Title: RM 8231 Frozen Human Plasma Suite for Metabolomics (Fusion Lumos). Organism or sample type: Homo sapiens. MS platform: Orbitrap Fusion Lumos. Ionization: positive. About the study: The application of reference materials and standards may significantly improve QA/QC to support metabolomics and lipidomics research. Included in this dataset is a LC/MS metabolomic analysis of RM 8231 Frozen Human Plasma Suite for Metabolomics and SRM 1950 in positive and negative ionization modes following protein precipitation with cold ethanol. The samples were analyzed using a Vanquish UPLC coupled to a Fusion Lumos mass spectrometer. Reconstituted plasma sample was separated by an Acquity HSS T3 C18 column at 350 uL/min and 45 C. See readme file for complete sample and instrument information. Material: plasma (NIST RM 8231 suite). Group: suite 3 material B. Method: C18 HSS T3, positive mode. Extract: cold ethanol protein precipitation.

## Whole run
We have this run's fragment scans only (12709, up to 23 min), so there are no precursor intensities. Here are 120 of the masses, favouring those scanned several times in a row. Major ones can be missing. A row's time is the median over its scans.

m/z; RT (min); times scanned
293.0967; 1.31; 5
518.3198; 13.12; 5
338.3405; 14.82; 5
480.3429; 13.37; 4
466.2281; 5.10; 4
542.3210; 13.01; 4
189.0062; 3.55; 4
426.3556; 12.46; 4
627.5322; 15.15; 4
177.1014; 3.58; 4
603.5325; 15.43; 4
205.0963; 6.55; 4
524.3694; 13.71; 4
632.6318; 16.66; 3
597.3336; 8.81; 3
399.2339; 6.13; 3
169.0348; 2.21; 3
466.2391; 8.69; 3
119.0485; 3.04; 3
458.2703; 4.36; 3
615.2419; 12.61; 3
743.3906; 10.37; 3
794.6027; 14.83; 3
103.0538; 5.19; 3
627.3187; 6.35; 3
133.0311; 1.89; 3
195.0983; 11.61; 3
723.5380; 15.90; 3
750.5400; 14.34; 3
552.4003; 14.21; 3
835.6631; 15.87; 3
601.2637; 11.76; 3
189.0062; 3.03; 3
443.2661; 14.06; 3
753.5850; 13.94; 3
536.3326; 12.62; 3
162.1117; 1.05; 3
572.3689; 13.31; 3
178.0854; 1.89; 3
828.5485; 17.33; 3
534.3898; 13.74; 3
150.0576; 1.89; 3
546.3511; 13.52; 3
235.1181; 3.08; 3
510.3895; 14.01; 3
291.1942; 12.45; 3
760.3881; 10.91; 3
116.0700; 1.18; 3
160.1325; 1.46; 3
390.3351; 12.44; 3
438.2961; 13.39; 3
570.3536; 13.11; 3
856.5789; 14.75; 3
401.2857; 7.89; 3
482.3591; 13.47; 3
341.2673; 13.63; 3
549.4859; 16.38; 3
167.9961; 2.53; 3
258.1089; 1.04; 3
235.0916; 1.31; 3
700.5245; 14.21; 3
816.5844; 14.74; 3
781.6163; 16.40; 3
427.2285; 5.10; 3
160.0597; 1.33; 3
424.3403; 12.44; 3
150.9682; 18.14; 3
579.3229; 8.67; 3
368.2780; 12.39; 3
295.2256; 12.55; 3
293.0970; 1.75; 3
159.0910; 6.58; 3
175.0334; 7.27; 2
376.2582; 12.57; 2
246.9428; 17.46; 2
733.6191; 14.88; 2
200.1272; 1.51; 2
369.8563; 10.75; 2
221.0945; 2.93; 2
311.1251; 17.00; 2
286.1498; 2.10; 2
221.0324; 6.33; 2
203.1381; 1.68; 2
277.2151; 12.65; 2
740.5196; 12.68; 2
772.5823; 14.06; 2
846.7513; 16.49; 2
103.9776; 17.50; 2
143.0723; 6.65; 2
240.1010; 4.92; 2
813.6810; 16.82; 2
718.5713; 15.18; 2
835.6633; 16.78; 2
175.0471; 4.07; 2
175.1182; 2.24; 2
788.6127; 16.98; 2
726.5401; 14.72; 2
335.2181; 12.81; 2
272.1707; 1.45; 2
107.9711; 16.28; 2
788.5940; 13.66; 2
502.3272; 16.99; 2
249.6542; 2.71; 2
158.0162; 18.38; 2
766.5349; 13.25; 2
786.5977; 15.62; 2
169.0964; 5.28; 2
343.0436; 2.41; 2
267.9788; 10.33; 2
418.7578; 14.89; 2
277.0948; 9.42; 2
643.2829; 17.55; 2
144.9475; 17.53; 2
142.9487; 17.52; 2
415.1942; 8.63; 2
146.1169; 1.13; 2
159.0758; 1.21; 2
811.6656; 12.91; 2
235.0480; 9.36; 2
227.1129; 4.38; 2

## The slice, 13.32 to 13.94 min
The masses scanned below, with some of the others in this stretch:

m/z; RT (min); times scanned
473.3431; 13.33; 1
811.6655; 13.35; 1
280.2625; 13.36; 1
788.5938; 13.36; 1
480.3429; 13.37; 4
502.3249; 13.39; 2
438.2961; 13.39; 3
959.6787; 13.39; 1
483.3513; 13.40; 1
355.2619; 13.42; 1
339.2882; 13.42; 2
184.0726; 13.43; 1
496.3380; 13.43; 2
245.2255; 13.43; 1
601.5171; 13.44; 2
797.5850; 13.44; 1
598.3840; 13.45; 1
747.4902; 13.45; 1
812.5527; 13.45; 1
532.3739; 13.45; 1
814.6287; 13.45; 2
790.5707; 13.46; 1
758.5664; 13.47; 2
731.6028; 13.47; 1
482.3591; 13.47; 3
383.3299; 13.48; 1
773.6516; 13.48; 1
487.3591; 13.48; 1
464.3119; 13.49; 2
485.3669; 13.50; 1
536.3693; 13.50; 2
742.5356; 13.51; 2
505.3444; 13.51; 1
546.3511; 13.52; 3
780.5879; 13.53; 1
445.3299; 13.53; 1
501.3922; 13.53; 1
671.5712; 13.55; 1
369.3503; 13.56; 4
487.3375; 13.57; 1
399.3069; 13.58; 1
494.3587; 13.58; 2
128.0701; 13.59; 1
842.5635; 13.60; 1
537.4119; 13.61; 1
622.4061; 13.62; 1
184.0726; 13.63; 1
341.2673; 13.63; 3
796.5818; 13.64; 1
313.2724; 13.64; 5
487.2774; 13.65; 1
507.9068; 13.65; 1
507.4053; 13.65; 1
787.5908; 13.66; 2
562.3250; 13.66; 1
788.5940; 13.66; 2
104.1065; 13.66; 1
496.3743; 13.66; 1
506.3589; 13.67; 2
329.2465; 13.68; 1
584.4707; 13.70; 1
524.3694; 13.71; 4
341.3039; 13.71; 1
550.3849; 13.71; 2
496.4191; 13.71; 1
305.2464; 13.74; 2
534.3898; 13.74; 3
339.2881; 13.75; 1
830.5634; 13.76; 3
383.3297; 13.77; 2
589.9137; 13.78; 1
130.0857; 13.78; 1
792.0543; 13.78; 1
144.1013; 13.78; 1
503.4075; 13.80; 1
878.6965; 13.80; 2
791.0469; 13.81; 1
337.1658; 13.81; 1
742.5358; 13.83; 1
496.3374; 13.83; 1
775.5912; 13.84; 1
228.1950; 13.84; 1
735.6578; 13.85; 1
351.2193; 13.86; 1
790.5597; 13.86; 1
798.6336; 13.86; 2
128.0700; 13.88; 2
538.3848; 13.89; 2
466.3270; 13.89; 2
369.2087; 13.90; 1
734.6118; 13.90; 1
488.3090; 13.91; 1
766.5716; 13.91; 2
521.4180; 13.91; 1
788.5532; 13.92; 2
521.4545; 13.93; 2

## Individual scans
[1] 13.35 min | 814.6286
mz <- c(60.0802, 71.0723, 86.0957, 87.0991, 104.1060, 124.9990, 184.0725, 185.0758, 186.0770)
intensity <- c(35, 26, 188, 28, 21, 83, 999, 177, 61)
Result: [M+H]+ of PC 38:2, C46H88NO8P (rule-based lipid annotation). Only the total of carbons and double bonds is known.
Annotated peaks: 86.0957: C5H12N+ | 124.9990: C2H6O4P+ | 184.0725: C5H15NO4P+

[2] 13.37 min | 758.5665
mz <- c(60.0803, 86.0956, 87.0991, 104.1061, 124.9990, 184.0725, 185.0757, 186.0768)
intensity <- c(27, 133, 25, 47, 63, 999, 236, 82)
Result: Lipid: PC 34:2 (C42H80NO8P, [M+H]+).
Annotated peaks: 86.0956: C5H12N+ | 104.1061: C5H14NO+ | 124.9990: C2H6O4P+ | 184.0725: C5H15NO4P+

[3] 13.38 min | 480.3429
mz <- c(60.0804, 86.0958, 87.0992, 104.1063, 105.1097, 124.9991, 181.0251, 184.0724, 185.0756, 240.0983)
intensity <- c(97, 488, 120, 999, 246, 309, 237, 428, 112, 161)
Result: Composition C24H51NO6P+; not identified further. Class: Glycerophospholipids.
Annotated peaks: 60.0804: C3H10N+ | 86.0958: C5H12N+ | 104.1063: C5H14NO+ | 124.9991: C2H6O4P+ | 181.0251: C5H10O5P+ | 184.0724: C5H15NO4P+ | 240.0983: C8H19NO5P+

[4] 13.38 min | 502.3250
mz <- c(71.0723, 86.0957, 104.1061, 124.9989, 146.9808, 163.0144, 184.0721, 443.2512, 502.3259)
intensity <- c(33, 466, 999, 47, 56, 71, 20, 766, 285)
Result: Composition C24H50NNaO6P+; not identified further. Class: Glycerophospholipids.
Annotated peaks: 86.0957: C5H12N+ | 104.1061: C5H14NO+ | 146.9808: C2H5NaO4P+ | 443.2512: C21H41NaO6P+ (C3H9N lost) | 502.3259: precursor

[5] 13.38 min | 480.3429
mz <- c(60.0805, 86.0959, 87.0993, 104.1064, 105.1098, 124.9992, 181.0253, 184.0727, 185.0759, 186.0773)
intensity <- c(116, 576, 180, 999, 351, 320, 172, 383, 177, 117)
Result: Composition C24H51NO6P+; not identified further. Class: Glycerophospholipids.
Annotated peaks: 60.0805: C3H10N+ | 86.0959: C5H12N+ | 104.1064: C5H14NO+ | 124.9992: C2H6O4P+ | 181.0253: C5H10O5P+ | 184.0727: C5H15NO4P+

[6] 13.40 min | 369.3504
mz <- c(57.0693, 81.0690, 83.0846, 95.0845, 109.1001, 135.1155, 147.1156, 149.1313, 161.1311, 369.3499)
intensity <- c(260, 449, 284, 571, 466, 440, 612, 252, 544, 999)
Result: Composition C27H45+; not identified further. Class: Steroids and steroid derivatives.
Annotated peaks: 57.0693: C4H9+ | 81.0690: C6H9+ | 83.0846: C6H11+ | 95.0845: C7H11+ | 109.1001: C8H13+ | 135.1155: C10H15+ | 147.1156: C11H15+ | 149.1313: C11H17+ | 161.1311: C12H17+ | 369.3499: precursor

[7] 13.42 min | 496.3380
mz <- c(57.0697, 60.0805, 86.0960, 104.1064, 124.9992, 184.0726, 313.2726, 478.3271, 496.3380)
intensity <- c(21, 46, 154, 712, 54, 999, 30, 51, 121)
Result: Level 3: LPC 16:0 | C24H50NO7P | [M+H]+. Branching and the place of the chain on the backbone are not determined.
Annotated peaks: 60.0805: C3H10N+ | 86.0960: C5H12N+ | 104.1064: C5H14NO+ | 124.9992: C2H6O4P+ | 184.0726: C5H15NO4P+ | 478.3271: C24H49NO6P+ (H2O lost) | 496.3380: precursor

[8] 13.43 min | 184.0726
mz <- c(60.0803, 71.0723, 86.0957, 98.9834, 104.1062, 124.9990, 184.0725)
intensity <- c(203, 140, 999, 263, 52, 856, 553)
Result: Composition C5H15NO4P+; not identified further. May be an in-source fragment.
Annotated peaks: 60.0803: C3H10N+ (C2H5O4P lost) | 86.0957: C5H12N+ (H3PO4 lost) | 98.9834: H4O4P+ (C5H11N lost) | 104.1062: C5H14NO+ (HPO3 lost) | 124.9990: C2H6O4P+ (C3H9N lost) | 184.0725: precursor

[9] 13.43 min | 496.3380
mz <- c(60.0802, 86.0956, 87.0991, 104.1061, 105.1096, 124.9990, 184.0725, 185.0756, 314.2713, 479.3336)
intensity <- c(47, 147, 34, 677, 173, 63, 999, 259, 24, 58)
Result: Lipid: LPC 16:0 (C24H50NO7P, [M+H]+).
Annotated peaks: 60.0802: C3H10N+ | 86.0956: C5H12N+ | 104.1061: C5H14NO+ | 124.9990: C2H6O4P+ | 184.0725: C5H15NO4P+

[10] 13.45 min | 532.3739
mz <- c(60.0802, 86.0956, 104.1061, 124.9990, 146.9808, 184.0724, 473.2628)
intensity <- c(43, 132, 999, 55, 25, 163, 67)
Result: Tentatively the lipid LPC O-20:3 (C28H54NO6P, [M+H]+).
Annotated peaks: 60.0802: C3H10N+ | 86.0956: C5H12N+ | 104.1061: C5H14NO+ | 124.9990: C2H6O4P+ | 184.0724: C5H15NO4P+

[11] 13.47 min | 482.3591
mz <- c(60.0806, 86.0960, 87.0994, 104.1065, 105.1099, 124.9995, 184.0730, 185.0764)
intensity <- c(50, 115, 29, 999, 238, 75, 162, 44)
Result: C24H52NO6P, seen as [M+H]+: LPC O-16:0.
Annotated peaks: 60.0806: C3H10N+ | 86.0960: C5H12N+ | 104.1065: C5H14NO+ | 124.9995: C2H6O4P+

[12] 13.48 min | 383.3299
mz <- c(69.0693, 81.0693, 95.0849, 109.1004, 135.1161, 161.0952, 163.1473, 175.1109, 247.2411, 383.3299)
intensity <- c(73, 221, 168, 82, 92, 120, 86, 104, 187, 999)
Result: Likely formula C27H42O ([M+H]+, ion C27H43O+). Class: Steroids and steroid derivatives.
Annotated peaks: 69.0693: C5H9+ | 81.0693: C6H9+ | 95.0849: C7H11+ | 109.1004: C8H13+ | 135.1161: C10H15+ | 161.0952: C11H13O+ | 163.1473: C12H19+ | 175.1109: C12H15O+ | 247.2411: C18H31+ (C9H12O lost) | 383.3299: precursor
Possible structures for C27H42O [M+H]+ (probability): 3,5-cholestadien-7-one, CC(C)CCCC(C)C1CCC2C3C(=O)C=C4C=CCCC4(C)C3CCC12C, p=20% | CC(C)CCCC(C)C1CCC2C3=CC=C4CC(=O)CCC4(C)C3CCC21C, p=18% | something else, p=62%

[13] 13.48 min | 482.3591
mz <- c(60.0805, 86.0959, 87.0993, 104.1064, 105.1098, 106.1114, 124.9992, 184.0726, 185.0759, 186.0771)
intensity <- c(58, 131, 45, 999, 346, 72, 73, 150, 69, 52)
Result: [M+H]+ of LPC O-16:0, C24H52NO6P; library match, given at the level the spectrum supports. (ether lysophosphatidylcholine).
Annotated peaks: 60.0805: C3H10N+ | 86.0959: C5H12N+ | 104.1064: C5H14NO+ | 124.9992: C2H6O4P+ | 184.0726: C5H15NO4P+

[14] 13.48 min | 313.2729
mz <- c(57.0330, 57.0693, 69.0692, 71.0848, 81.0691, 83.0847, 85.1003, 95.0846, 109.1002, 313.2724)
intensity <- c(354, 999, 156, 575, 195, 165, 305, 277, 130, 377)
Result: Composition C19H37O3+; not identified further. Class: Glycerolipids.
Annotated peaks: 57.0330: C3H5O+ | 57.0693: C4H9+ | 69.0692: C5H9+ | 71.0848: C5H11+ | 81.0691: C6H9+ | 83.0847: C6H11+ | 85.1003: C6H13+ | 95.0846: C7H11+ | 109.1002: C8H13+ | 313.2724: precursor

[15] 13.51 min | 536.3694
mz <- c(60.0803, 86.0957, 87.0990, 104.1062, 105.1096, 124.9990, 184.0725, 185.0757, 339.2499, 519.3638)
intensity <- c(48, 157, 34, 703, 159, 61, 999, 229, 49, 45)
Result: LPC 19:1, C27H54NO7P, [M+H]+; lysophosphatidylcholine by its class-specific fragments. The chain is known only by its carbons and double bonds.
Annotated peaks: 60.0803: C3H10N+ | 86.0957: C5H12N+ | 104.1062: C5H14NO+ | 124.9990: C2H6O4P+ | 184.0725: C5H15NO4P+ | 339.2499: C20H35O4+

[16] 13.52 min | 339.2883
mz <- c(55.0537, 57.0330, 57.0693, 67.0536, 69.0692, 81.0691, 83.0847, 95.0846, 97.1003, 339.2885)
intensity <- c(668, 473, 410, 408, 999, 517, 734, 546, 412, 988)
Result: Composition C21H39O3+; not identified further.
Annotated peaks: 55.0537: C4H7+ | 57.0330: C3H5O+ | 57.0693: C4H9+ | 67.0536: C5H7+ | 69.0692: C5H9+ | 81.0691: C6H9+ | 83.0847: C6H11+ | 95.0846: C7H11+ | 97.1003: C7H13+ | 339.2885: precursor

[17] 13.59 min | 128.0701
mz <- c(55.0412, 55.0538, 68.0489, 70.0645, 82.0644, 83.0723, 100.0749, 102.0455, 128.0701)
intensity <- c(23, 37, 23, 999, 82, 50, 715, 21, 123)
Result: Composition C6H10NO2+; not identified further.
Annotated peaks: 70.0645: C4H8N+ (C2H2O2 lost) | 82.0644: C5H8N+ (CH2O2 lost) | 100.0749: C5H10NO+ (CO lost) | 128.0701: precursor
Possible structures for C6H9NO2 [M+H]+ (probability): 5,6,7,7a-tetrahydro-3H-pyrrolo[1,2-c][1,3]oxazol-1-one, O=C1OCN2CCCC12, p=21% | something else, p=79%

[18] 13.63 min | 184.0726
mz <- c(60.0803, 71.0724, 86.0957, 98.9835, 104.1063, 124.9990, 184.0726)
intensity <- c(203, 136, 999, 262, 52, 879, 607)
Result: Composition C5H15NO4P+; not identified further.
Annotated peaks: 60.0803: C3H10N+ (C2H5O4P lost) | 86.0957: C5H12N+ (H3PO4 lost) | 98.9835: H4O4P+ (C5H11N lost) | 104.1063: C5H14NO+ (HPO3 lost) | 124.9990: C2H6O4P+ (C3H9N lost) | 184.0726: precursor

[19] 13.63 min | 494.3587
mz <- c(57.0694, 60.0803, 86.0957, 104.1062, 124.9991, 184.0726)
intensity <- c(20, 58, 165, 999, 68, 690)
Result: Lipid LPC O-17:1 (C25H52NO6P, [M+H]+); chains and positions are not fixed.
Annotated peaks: 60.0803: C3H10N+ | 86.0957: C5H12N+ | 104.1062: C5H14NO+ | 124.9991: C2H6O4P+ | 184.0726: C5H15NO4P+

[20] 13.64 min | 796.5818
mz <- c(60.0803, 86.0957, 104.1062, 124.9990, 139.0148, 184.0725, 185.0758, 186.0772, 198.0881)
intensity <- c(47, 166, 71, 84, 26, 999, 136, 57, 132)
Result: Composition C45H83NO8P+; not identified further. Class: Glycerophospholipids.
Annotated peaks: 60.0803: C3H10N+ | 86.0957: C5H12N+ | 104.1062: C5H14NO+ | 124.9990: C2H6O4P+ | 184.0725: C5H15NO4P+ | 198.0881: C6H17NO4P+

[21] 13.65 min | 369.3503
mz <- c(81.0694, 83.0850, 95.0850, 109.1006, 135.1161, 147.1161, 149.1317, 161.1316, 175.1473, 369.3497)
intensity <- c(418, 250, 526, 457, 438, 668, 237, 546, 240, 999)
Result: Composition C27H45+; not identified further. Class: Steroids and steroid derivatives.
Annotated peaks: 81.0694: C6H9+ | 83.0850: C6H11+ | 95.0850: C7H11+ | 109.1006: C8H13+ | 135.1161: C10H15+ | 147.1161: C11H15+ | 149.1317: C11H17+ | 161.1316: C12H17+ | 175.1473: C13H19+ (C14H26 lost) | 369.3497: precursor

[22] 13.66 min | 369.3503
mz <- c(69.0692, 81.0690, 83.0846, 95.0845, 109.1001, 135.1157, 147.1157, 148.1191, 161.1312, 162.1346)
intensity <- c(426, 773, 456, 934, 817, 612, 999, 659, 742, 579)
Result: Composition C27H45+; not identified further. Class: Steroids and steroid derivatives.
Annotated peaks: 69.0692: C5H9+ | 81.0690: C6H9+ | 83.0846: C6H11+ | 95.0845: C7H11+ | 109.1001: C8H13+ | 135.1157: C10H15+ | 147.1157: C11H15+ | 161.1312: C12H17+

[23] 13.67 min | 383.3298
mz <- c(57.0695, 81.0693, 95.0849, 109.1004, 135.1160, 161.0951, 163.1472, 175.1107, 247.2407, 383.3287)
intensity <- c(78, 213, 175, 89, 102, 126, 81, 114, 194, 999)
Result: Likely formula C27H42O ([M+H]+, ion C27H43O+). Class: Steroids and steroid derivatives.
Annotated peaks: 57.0695: C4H9+ | 81.0693: C6H9+ | 95.0849: C7H11+ | 109.1004: C8H13+ | 135.1160: C10H15+ | 161.0951: C11H13O+ | 163.1472: C12H19+ | 175.1107: C12H15O+ | 247.2407: C18H31+ (C9H12O lost) | 383.3287: precursor
Possible structures for C27H42O [M+H]+ (probability): 3,5-cholestadien-7-one, CC(C)CCCC(C)C1CCC2C3C(=O)C=C4C=CCCC4(C)C3CCC12C, p=20% | CC(C)CCCC(C)C1CCC2C3=CC=C4CC(=O)CCC4(C)C3CCC21C, p=18% | something else, p=62%

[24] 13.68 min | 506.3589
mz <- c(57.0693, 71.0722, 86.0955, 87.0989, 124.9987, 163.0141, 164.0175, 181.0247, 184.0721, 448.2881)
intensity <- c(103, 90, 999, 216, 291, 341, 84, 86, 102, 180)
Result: Composition C26H53NO6P+; not identified further. Class: Glycerophospholipids.
Annotated peaks: 57.0693: C4H9+ | 86.0955: C5H12N+ | 124.9987: C2H6O4P+ | 163.0141: C5H8O4P+ | 181.0247: C5H10O5P+ | 184.0721: C5H15NO4P+

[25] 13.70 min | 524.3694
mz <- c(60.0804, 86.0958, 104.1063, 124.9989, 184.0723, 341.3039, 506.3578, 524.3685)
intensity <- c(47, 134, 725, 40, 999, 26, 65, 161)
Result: lysophosphatidylcholine; LPC 18:0; C26H54NO7P; [M+H]+. The spectrum gives chain length, not branching or attachment site.
Annotated peaks: 60.0804: C3H10N+ | 86.0958: C5H12N+ | 104.1063: C5H14NO+ | 184.0723: C5H15NO4P+ | 506.3578: C26H53NO6P+ (H2O lost) | 524.3685: precursor

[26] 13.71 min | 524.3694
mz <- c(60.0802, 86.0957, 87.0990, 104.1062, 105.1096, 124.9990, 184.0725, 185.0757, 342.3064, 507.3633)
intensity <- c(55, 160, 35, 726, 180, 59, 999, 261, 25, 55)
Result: lysophosphatidylcholine; LPC 18:0; C26H54NO7P; [M+H]+.
Annotated peaks: 60.0802: C3H10N+ | 86.0957: C5H12N+ | 104.1062: C5H14NO+ | 124.9990: C2H6O4P+ | 184.0725: C5H15NO4P+

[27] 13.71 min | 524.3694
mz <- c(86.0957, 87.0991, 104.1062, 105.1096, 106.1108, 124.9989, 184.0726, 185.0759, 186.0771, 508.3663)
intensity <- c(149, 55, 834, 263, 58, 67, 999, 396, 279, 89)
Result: Lipid: LPC 18:0 (C26H54NO7P, [M+H]+). Branching and the place of the chain on the backbone are not determined.
Annotated peaks: 86.0957: C5H12N+ | 104.1062: C5H14NO+ | 124.9989: C2H6O4P+ | 184.0726: C5H15NO4P+

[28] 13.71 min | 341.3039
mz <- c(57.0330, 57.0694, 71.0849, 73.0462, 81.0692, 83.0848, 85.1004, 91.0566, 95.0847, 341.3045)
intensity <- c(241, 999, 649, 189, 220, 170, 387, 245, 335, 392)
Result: Composition C21H41O3+; not identified further. Class: Glycerolipids. May be an in-source fragment.
Annotated peaks: 57.0330: C3H5O+ | 57.0694: C4H9+ | 71.0849: C5H11+ | 81.0692: C6H9+ | 83.0848: C6H11+ | 85.1004: C6H13+ | 95.0847: C7H11+ | 341.3045: precursor

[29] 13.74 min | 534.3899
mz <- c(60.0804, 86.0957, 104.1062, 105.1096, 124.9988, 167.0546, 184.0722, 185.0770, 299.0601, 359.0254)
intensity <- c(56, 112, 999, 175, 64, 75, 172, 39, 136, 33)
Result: Composition C28H57NO6P+; not identified further. Class: Glycerophospholipids.
Annotated peaks: 60.0804: C3H10N+ | 86.0957: C5H12N+ | 104.1062: C5H14NO+ | 124.9988: C2H6O4P+ | 184.0722: C5H15NO4P+

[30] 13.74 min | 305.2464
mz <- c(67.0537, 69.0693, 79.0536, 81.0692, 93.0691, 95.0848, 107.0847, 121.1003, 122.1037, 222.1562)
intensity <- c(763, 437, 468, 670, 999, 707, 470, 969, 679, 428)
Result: Composition C20H33O2+; not identified further.
Annotated peaks: 67.0537: C5H7+ | 69.0693: C5H9+ | 79.0536: C6H7+ | 81.0692: C6H9+ | 93.0691: C7H9+ | 95.0848: C7H11+ | 107.0847: C8H11+ (C12H22O2 lost) | 121.1003: C9H13+ (C11H20O2 lost)

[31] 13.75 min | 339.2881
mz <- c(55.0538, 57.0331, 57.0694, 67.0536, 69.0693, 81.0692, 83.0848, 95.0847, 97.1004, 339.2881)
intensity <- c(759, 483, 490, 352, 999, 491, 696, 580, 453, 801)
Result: Likely formula C21H40O4 ([M+H-H2O]+, ion C21H39O3+). Class: Glycerolipids.
Annotated peaks: 55.0538: C4H7+ | 57.0331: C3H5O+ | 57.0694: C4H9+ | 67.0536: C5H7+ | 69.0693: C5H9+ | 81.0692: C6H9+ | 83.0848: C6H11+ | 95.0847: C7H11+ | 97.1004: C7H13+ | 339.2881: precursor

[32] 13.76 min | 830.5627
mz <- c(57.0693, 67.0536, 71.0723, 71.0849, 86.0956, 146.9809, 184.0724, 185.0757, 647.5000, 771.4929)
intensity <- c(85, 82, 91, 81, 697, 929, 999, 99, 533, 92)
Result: Composition C46H82NNaO8P+; not identified further. Class: Glycerophospholipids.
Annotated peaks: 57.0693: C4H9+ | 67.0536: C5H7+ | 71.0849: C5H11+ | 86.0956: C5H12N+ | 146.9809: C2H5NaO4P+ | 647.5000: C43H67O4+

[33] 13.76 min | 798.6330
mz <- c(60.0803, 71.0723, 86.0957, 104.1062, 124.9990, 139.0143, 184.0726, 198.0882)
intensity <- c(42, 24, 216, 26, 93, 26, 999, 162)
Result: [M+H]+ of PC O-38:3, C46H88NO7P (rule-based lipid annotation). Sum composition; the individual chains are not resolved.
Annotated peaks: 60.0803: C3H10N+ | 86.0957: C5H12N+ | 124.9990: C2H6O4P+ | 184.0726: C5H15NO4P+ | 198.0882: C6H17NO4P+

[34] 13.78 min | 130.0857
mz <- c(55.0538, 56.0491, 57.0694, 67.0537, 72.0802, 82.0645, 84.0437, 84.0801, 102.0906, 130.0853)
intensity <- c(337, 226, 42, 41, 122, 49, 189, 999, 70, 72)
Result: Composition C6H12NO2+; not identified further.
Annotated peaks: 55.0538: C4H7+ (C2H5NO2 lost) | 56.0491: C3H6N+ (C3H6O2 lost) | 57.0694: C4H9+ (C2H3NO2 lost) | 67.0537: C5H7+ (CH5NO2 lost) | 72.0802: C4H10N+ (C2H2O2 lost) | 82.0645: C5H8N+ (CH4O2 lost) | 84.0437: C4H6NO+ (C2H6O lost) | 84.0801: C5H10N+ (CH2O2 lost) | 102.0906: C5H12NO+ (CO lost) | 130.0853: precursor

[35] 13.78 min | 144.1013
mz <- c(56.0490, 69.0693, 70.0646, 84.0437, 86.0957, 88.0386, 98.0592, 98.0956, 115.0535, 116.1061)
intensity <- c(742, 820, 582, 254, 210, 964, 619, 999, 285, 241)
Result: Composition C7H14NO2+; not identified further.
Annotated peaks: 56.0490: C3H6N+ (C4H8O2 lost) | 69.0693: C5H9+ (C2H5NO2 lost) | 70.0646: C4H8N+ (C3H6O2 lost) | 84.0437: C4H6NO+ (C3H8O lost) | 86.0957: C5H12N+ (C2H2O2 lost) | 88.0386: C3H6NO2+ (C4H8 lost) | 98.0592: C5H8NO+ (C2H6O lost) | 98.0956: C6H12N+ (CH2O2 lost) | 116.1061: C6H14NO+ (CO lost)

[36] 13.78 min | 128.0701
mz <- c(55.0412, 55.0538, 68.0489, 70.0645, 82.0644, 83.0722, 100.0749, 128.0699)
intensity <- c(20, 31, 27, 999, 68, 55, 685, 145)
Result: Composition C6H10NO2+; not identified further.
Annotated peaks: 70.0645: C4H8N+ (C2H2O2 lost) | 82.0644: C5H8N+ (CH2O2 lost) | 100.0749: C5H10NO+ (CO lost) | 128.0699: precursor
Possible structures for C6H9NO2 [M+H]+ (probability): 5,6,7,7a-tetrahydro-3H-pyrrolo[1,2-c][1,3]oxazol-1-one, O=C1OCN2CCCC12, p=21% | something else, p=79%

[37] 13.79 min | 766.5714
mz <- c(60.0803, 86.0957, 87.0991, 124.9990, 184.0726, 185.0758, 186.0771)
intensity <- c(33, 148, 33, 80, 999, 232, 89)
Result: [M+H]+ of PC O-36:5, C44H80NO7P (rule-based lipid annotation). Only the total of carbons and double bonds is known.
Annotated peaks: 86.0957: C5H12N+ | 124.9990: C2H6O4P+ | 184.0726: C5H15NO4P+

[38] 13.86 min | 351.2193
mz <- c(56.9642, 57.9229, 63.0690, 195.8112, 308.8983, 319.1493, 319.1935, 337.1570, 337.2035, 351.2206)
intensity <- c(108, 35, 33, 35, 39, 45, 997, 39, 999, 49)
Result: Tentative formulas, best first: C18H31N4OS+ 0.08. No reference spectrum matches.

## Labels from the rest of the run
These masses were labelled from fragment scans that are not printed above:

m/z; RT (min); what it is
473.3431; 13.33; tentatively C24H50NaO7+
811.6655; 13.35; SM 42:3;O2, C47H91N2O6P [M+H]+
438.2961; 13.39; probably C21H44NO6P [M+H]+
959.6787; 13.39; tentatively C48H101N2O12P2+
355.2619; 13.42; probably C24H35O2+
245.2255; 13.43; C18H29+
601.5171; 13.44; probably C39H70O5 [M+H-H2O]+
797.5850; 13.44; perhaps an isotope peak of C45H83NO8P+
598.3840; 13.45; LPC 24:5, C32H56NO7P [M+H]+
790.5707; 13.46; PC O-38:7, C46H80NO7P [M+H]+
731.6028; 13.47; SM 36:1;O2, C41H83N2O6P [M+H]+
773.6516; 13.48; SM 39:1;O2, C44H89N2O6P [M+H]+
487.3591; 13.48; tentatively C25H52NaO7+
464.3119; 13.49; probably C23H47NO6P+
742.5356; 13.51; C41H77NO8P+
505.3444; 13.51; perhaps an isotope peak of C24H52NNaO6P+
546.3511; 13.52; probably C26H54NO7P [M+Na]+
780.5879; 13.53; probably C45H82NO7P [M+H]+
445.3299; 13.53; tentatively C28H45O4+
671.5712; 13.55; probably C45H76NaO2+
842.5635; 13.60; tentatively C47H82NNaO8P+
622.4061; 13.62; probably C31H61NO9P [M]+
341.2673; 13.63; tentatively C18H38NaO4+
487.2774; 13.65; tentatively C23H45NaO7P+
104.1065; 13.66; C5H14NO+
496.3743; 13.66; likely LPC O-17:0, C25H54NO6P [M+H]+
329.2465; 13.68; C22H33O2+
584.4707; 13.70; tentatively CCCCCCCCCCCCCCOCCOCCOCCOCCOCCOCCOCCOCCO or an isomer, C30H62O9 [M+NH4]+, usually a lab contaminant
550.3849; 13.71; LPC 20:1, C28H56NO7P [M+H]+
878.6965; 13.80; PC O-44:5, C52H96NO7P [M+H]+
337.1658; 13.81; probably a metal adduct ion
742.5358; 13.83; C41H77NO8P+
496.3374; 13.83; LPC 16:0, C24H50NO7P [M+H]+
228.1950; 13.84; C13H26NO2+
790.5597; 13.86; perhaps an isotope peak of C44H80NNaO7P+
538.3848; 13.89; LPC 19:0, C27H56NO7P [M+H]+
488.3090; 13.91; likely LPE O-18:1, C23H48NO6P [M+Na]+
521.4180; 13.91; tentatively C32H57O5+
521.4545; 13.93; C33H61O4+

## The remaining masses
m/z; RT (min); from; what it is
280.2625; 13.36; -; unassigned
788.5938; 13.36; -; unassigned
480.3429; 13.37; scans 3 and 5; C24H51NO6P+
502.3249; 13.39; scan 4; C24H50NNaO6P+
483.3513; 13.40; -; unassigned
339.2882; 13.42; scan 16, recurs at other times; C21H39O3+ (perhaps background, or a peak's tail)
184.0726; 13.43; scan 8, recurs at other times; C5H15NO4P+ (perhaps background, or a peak's tail)
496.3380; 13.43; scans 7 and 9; LPC 16:0, C24H50NO7P [M+H]+
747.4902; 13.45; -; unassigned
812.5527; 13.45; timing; probably [M+Na]+ of the molecule that gives 790.5707 (PC O-38:7)
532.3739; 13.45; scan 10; tentatively LPC O-20:3, C28H54NO6P [M+H]+
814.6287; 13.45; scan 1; PC 38:2, C46H88NO8P [M+H]+
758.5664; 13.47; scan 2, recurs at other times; PC 34:2, C42H80NO8P [M+H]+ (perhaps background, or a peak's tail)
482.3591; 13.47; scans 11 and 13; putatively LPC O-16:0, C24H52NO6P [M+H]+
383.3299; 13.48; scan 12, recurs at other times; probably C27H42O [M+H]+ (perhaps background, or a peak's tail)
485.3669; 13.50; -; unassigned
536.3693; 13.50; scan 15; LPC 19:1, C27H54NO7P [M+H]+
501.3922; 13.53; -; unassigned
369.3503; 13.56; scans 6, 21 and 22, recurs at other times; C27H45+ (perhaps background, or a peak's tail)
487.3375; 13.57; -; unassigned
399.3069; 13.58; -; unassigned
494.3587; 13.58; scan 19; LPC O-17:1, C25H52NO6P [M+H]+
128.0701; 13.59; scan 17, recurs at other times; C6H10NO2+ (perhaps background, or a peak's tail)
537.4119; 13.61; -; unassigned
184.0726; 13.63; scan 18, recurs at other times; C5H15NO4P+ (perhaps background, or a peak's tail)
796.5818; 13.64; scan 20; C45H83NO8P+
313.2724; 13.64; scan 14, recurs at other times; C19H37O3+ (perhaps background, or a peak's tail)
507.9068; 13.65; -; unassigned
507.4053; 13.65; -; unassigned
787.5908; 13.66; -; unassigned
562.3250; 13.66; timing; probably [M+K]+ of the molecule that gives 524.3694 (LPC 18:0)
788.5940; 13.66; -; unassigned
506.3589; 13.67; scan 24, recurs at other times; C26H53NO6P+ (perhaps background, or a peak's tail)
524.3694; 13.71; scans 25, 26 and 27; LPC 18:0, C26H54NO7P [M+H]+
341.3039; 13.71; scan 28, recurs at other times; C21H41O3+ (perhaps background, or a peak's tail)
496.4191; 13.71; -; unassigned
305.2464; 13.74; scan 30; C20H33O2+
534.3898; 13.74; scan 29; C28H57NO6P+
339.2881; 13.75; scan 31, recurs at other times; probably C21H40O4 [M+H-H2O]+ (perhaps background, or a peak's tail)
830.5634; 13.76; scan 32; C46H82NNaO8P+
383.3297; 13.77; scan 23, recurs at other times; probably C27H42O [M+H]+ (perhaps background, or a peak's tail)
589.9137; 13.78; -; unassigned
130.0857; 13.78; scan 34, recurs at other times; C6H12NO2+ (perhaps background, or a peak's tail)
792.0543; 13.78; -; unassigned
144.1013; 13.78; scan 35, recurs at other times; C7H14NO2+ (perhaps background, or a peak's tail)
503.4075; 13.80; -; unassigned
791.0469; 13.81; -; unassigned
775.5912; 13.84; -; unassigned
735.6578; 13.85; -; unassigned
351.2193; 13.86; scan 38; unassigned
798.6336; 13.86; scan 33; PC O-38:3, C46H88NO7P [M+H]+
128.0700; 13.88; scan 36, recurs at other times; C6H10NO2+ (perhaps background, or a peak's tail)
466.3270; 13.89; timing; probably [M+H]+ of the molecule that gives 488.3090 (likely LPE O-18:1)
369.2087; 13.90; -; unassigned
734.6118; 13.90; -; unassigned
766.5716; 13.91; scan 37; PC O-36:5, C44H80NO7P [M+H]+
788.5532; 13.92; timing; probably [M+Na]+ of the molecule that gives 766.5716 (PC O-36:5)

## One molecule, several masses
- At 13.46 min, 2 masses probably come from one molecule, PC O-38:7 (C46H80NO7P): 790.5707 [M+H]+ and 812.5527 [M+Na]+.
- At 13.71 min, 2 masses probably come from one molecule, LPC 18:0 (C26H54NO7P): 524.3694 [M+H]+ and 562.3250 [M+K]+.
- At 13.91 min, 2 masses probably come from one molecule, likely LPE O-18:1 (C23H48NO6P): 488.3090 [M+Na]+ and 466.3270 [M+H]+.
- At 13.91 min, 2 masses probably come from one molecule, PC O-36:5 (C44H80NO7P): 766.5716 [M+H]+ and 788.5532 [M+Na]+.